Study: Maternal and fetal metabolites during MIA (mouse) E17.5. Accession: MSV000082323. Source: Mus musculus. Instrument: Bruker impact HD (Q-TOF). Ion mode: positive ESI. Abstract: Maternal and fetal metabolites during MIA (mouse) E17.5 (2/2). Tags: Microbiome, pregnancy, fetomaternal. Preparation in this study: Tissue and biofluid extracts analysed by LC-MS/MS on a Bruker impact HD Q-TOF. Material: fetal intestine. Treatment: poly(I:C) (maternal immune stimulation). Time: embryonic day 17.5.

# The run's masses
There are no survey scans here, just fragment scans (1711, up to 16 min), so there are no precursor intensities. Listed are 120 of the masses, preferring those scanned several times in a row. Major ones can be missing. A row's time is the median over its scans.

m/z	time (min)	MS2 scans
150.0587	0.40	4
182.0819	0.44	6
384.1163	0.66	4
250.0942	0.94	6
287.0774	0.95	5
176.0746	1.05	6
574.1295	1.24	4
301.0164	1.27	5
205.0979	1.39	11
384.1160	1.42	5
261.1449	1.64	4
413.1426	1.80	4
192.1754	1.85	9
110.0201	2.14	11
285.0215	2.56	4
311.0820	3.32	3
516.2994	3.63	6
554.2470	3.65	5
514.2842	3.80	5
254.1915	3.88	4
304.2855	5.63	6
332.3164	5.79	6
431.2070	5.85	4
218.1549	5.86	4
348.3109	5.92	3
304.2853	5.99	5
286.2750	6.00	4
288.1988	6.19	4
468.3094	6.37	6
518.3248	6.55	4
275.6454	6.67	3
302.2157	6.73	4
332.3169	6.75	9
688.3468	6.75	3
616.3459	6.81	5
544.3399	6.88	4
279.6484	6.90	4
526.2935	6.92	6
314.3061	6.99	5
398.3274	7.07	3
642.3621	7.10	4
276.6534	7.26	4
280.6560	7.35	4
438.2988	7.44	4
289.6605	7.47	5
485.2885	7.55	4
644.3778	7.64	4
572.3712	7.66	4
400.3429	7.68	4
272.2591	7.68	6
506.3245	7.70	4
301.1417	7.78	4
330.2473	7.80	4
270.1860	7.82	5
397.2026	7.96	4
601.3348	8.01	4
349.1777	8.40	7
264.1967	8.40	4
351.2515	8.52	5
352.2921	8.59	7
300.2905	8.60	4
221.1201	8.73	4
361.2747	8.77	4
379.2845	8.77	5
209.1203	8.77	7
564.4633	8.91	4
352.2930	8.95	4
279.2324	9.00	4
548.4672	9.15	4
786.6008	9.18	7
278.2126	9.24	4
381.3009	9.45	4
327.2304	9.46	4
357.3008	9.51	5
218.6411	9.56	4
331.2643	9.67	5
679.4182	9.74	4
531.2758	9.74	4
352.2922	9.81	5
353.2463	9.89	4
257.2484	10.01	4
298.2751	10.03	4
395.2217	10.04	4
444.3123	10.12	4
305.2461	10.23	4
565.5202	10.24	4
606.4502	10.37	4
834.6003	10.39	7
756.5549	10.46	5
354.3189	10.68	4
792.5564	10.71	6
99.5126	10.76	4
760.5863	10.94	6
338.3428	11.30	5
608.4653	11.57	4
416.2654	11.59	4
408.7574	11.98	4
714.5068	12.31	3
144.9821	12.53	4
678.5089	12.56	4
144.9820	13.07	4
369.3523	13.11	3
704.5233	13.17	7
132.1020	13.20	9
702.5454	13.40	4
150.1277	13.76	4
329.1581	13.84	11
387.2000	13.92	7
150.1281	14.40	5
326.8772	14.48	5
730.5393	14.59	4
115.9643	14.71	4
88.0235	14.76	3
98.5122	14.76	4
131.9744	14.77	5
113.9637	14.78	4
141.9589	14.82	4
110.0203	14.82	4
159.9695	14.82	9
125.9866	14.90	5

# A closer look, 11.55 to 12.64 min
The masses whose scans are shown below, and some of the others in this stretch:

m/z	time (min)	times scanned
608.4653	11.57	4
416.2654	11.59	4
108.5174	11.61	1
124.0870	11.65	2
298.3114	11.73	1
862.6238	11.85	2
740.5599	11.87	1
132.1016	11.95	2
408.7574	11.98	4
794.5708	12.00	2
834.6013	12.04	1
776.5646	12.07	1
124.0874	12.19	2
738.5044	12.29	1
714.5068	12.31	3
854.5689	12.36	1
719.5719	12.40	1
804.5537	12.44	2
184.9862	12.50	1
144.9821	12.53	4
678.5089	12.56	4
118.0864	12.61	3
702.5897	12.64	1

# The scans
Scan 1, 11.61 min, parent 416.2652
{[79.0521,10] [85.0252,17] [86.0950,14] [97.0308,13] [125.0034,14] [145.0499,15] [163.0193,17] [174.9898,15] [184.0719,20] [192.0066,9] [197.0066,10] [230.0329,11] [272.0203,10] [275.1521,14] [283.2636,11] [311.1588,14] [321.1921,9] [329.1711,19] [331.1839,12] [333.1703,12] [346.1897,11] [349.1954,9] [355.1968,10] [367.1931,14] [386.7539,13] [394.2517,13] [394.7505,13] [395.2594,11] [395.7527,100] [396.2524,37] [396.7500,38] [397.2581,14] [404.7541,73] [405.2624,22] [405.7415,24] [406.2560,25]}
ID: Best ion formula, uncertain: C21H38NO7+. Some main peaks are unassigned, so the spectrum may be mixed.

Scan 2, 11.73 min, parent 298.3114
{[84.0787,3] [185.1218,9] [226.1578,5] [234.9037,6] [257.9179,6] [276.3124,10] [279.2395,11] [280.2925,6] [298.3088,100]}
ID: Composition C19H40NO+; not identified further.

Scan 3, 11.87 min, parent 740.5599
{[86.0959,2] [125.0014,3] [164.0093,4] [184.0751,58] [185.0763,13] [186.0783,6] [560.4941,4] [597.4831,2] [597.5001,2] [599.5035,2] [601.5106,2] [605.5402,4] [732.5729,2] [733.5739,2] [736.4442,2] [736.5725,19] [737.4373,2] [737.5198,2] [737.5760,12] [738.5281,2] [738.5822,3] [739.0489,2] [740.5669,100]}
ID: Level 3: PC O-34:4 | C42H78NO7P | [M+H]+.
Annotated peaks: 184.0751 = C12H10NO+; 740.5669 = C42H79NO7P+ (precursor)

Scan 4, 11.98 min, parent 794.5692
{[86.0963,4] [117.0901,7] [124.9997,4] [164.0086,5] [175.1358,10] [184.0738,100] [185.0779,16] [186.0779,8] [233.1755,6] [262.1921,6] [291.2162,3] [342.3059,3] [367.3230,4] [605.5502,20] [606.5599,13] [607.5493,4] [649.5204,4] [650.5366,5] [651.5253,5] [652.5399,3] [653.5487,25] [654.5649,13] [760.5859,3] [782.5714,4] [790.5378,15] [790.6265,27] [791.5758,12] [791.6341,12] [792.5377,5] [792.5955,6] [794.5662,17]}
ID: Composition C45H81NO8P+; not identified further.

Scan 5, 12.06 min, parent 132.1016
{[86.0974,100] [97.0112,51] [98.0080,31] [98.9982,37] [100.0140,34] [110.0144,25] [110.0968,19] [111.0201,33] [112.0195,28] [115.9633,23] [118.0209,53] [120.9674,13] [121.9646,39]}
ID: C6H14NO2+; most likely C6H13NO2 as [M+H]+. No structure assigned. Some main peaks are unassigned, so the spectrum may be mixed.

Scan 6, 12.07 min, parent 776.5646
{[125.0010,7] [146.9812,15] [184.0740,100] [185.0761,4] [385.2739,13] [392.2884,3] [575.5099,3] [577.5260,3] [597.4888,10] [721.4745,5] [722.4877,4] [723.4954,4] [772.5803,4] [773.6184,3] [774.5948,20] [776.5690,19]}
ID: Best ion formula, uncertain: C45H79NO7P+. Class: Glycerophospholipids.
Annotated peaks: 125.0010 = C2H6O4P+; 184.0740 = C5H15NO4P+; 776.5690 = C45H79NO7P+ (precursor)

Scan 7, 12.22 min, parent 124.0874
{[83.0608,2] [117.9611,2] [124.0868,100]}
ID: Composition C6H10N3+; not identified further. Class: Diazines. A better scan would help confirm this.
Annotated peaks: 83.0608 = C4H7N2+ (C2H3N lost); 124.0868 = C6H10N3+ (precursor)

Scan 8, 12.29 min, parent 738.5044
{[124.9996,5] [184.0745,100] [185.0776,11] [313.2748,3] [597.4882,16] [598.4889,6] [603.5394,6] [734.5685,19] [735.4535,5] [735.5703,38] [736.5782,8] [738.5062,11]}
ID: Composition C41H73NO8P+; not identified further. Class: Glycerophospholipids.
Annotated peaks: 124.9996 = C2H6O4P+; 184.0745 = C5H15NO4P+; 597.4882 = C39H65O4+ (C2H8NO4P lost); 603.5394 = C39H71O4+ (C2H2NO4P lost); 738.5062 = C41H73NO8P+ (precursor)

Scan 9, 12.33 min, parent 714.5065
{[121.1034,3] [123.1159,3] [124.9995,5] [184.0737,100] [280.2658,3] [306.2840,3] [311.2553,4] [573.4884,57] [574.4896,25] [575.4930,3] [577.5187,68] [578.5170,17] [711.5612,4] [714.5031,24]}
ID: Composition C39H73NO8P+; not identified further. Class: Glycerophospholipids.
Annotated peaks: 124.9995 = C2H6O4P+; 184.0737 = C5H15NO4P+; 573.4884 = C37H65O4+ (C2H8NO4P lost); 577.5187 = C37H69O4+ (C2H4NO4P lost); 578.5170 = C36H68NO4+ (C3H5O4P lost); 714.5031 = C39H73NO8P+ (precursor)

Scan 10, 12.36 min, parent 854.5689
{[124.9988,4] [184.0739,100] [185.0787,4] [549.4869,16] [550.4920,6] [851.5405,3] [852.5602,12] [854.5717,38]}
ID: Level 3: PC 42:10 | C50H80NO8P | [M+H]+. Sum composition; the individual chains are not resolved.
Annotated peaks: 184.0739 = C5H15NO4P+; 549.4869 = C35H65O4+; 854.5717 = C50H81NO8P+ (precursor)

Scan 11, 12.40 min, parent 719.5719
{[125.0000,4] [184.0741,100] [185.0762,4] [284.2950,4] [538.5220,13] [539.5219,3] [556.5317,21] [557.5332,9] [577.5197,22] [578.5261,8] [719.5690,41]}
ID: C39H80N2O7P+; most likely C39H79N2O7P as [M+H]+. No structure assigned.
Annotated peaks: 184.0741 = C5H15NO4P+; 538.5220 = C34H68NO3+ (C5H12NO4P lost); 556.5317 = C34H70NO4+ (C5H10NO3P lost); 578.5261 = C33H73NO4P+ (C6H7NO3 lost); 719.5690 = C39H80N2O7P+ (precursor)

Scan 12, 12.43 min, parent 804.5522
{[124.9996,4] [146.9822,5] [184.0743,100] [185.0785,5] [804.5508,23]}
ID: Lipid PC 38:7 (C46H78NO8P, [M+H]+); chains and positions are not fixed.
Annotated peaks: 184.0743 = C5H15NO4P+; 804.5508 = C46H79NO8P+ (precursor)

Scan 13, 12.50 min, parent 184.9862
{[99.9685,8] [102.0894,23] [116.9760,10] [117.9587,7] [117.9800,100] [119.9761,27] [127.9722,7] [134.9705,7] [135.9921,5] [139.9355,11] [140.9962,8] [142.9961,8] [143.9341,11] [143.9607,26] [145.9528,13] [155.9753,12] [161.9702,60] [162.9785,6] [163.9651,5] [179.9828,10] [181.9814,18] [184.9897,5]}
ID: Likely inorganic or metal-containing ion.

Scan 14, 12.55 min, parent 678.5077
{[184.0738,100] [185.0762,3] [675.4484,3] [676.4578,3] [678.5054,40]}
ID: Level 3: PC 28:0 | C36H72NO8P | [M+H]+.
Annotated peaks: 184.0738 = C5H15NO4P+; 678.5054 = C36H73NO8P+ (precursor)

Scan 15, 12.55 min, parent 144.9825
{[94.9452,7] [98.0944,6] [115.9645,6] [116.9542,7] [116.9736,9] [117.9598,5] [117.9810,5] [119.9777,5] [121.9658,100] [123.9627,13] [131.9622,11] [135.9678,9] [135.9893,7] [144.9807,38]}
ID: Likely inorganic or metal-containing ion.

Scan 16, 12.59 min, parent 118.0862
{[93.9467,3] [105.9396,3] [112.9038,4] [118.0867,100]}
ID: Best ion formula, uncertain: C5H12NO2+.

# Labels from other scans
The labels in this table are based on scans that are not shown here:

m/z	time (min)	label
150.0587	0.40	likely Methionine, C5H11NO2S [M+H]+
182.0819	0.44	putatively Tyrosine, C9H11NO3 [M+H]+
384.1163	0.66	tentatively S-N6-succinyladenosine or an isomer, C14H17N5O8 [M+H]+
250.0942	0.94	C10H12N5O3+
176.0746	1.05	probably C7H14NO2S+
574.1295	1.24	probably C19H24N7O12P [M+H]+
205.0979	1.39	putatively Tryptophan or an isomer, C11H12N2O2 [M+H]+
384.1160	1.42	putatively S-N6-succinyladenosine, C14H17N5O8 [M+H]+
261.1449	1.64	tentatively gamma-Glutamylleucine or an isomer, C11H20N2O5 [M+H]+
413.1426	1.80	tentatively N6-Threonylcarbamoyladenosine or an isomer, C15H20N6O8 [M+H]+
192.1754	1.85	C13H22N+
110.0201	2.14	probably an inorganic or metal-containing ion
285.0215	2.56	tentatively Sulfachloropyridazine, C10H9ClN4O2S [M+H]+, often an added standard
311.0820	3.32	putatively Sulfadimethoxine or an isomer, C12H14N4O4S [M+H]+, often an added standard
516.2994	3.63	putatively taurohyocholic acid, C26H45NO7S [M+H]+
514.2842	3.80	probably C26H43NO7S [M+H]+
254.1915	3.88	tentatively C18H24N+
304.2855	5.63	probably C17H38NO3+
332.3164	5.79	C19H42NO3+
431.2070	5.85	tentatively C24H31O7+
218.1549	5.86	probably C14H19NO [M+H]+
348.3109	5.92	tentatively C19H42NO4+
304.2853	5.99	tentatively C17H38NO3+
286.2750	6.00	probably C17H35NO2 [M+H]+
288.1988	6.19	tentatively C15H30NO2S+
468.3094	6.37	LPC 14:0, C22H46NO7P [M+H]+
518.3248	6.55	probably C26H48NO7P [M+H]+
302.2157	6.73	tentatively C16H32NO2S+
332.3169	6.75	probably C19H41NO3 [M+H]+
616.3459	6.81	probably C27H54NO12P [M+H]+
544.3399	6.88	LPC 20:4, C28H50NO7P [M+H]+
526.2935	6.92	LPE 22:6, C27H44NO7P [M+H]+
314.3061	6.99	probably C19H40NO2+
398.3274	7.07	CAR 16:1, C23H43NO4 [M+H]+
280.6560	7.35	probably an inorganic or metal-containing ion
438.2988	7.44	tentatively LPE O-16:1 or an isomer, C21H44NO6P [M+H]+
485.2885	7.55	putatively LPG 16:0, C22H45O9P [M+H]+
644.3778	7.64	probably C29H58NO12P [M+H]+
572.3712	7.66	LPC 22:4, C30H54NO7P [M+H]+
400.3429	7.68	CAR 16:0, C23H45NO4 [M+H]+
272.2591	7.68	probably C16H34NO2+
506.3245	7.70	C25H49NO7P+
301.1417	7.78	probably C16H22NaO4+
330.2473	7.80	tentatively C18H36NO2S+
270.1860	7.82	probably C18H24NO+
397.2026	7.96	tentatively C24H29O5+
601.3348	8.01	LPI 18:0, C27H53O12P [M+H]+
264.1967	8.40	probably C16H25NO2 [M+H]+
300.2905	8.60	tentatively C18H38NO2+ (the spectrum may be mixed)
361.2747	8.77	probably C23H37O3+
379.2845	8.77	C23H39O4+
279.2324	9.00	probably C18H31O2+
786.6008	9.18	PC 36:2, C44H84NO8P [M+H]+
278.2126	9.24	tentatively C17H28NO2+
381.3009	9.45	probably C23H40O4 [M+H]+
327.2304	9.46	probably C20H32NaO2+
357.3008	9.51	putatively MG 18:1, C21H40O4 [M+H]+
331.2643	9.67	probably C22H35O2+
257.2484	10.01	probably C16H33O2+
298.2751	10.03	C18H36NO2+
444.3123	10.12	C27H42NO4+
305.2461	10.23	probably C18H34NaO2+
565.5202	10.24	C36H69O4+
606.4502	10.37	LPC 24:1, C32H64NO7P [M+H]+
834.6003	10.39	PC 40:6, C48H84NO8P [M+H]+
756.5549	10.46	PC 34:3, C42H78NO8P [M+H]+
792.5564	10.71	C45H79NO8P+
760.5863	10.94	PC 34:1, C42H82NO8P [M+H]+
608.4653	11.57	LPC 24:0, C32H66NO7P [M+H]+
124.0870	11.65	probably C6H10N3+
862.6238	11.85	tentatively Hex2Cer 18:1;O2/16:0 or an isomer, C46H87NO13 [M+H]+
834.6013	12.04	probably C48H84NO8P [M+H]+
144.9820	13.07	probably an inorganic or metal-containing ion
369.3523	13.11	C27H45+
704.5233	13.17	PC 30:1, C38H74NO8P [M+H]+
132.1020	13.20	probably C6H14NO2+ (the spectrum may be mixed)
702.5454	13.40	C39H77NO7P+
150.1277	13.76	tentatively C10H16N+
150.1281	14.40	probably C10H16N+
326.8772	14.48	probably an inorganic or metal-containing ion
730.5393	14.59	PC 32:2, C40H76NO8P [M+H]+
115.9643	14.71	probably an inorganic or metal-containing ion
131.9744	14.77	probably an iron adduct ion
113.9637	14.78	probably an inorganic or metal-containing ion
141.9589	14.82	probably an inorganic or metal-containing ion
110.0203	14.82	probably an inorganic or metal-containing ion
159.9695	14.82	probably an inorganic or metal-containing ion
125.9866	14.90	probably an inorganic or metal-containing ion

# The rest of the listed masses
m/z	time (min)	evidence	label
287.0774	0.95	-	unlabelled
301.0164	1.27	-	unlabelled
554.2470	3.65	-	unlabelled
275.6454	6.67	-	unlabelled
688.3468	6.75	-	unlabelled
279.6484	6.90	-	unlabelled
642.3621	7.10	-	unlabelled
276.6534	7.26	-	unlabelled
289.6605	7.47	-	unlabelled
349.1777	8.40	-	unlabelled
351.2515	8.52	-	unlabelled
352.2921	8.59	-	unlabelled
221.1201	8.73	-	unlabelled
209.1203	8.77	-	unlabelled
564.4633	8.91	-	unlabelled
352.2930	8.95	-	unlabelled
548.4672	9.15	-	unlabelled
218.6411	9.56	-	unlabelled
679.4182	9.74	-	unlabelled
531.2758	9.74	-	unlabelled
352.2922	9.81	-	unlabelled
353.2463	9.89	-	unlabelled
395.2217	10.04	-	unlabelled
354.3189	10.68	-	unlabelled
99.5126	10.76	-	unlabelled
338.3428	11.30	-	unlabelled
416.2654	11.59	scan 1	tentatively C21H38NO7+ (the spectrum may be mixed)
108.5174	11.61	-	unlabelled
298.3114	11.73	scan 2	probably C19H40NO+
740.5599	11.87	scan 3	PC O-34:4, C42H78NO7P [M+H]+
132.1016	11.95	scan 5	probably C6H13NO2 [M+H]+ (the spectrum may be mixed)
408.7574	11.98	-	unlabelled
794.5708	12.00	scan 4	probably C45H81NO8P+
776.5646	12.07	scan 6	tentatively C45H79NO7P+
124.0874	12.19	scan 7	probably C6H10N3+
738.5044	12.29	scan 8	C41H73NO8P+
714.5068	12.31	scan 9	C39H73NO8P+
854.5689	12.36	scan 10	PC 42:10, C50H80NO8P [M+H]+
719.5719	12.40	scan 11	probably C39H79N2O7P [M+H]+
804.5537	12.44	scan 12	PC 38:7, C46H78NO8P [M+H]+
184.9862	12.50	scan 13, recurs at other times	probably an inorganic or metal-containing ion (perhaps background, or a peak's tail)
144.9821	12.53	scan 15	probably an inorganic or metal-containing ion
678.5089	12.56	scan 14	PC 28:0, C36H72NO8P [M+H]+
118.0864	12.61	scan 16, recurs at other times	tentatively C5H12NO2+ (perhaps background, or a peak's tail)
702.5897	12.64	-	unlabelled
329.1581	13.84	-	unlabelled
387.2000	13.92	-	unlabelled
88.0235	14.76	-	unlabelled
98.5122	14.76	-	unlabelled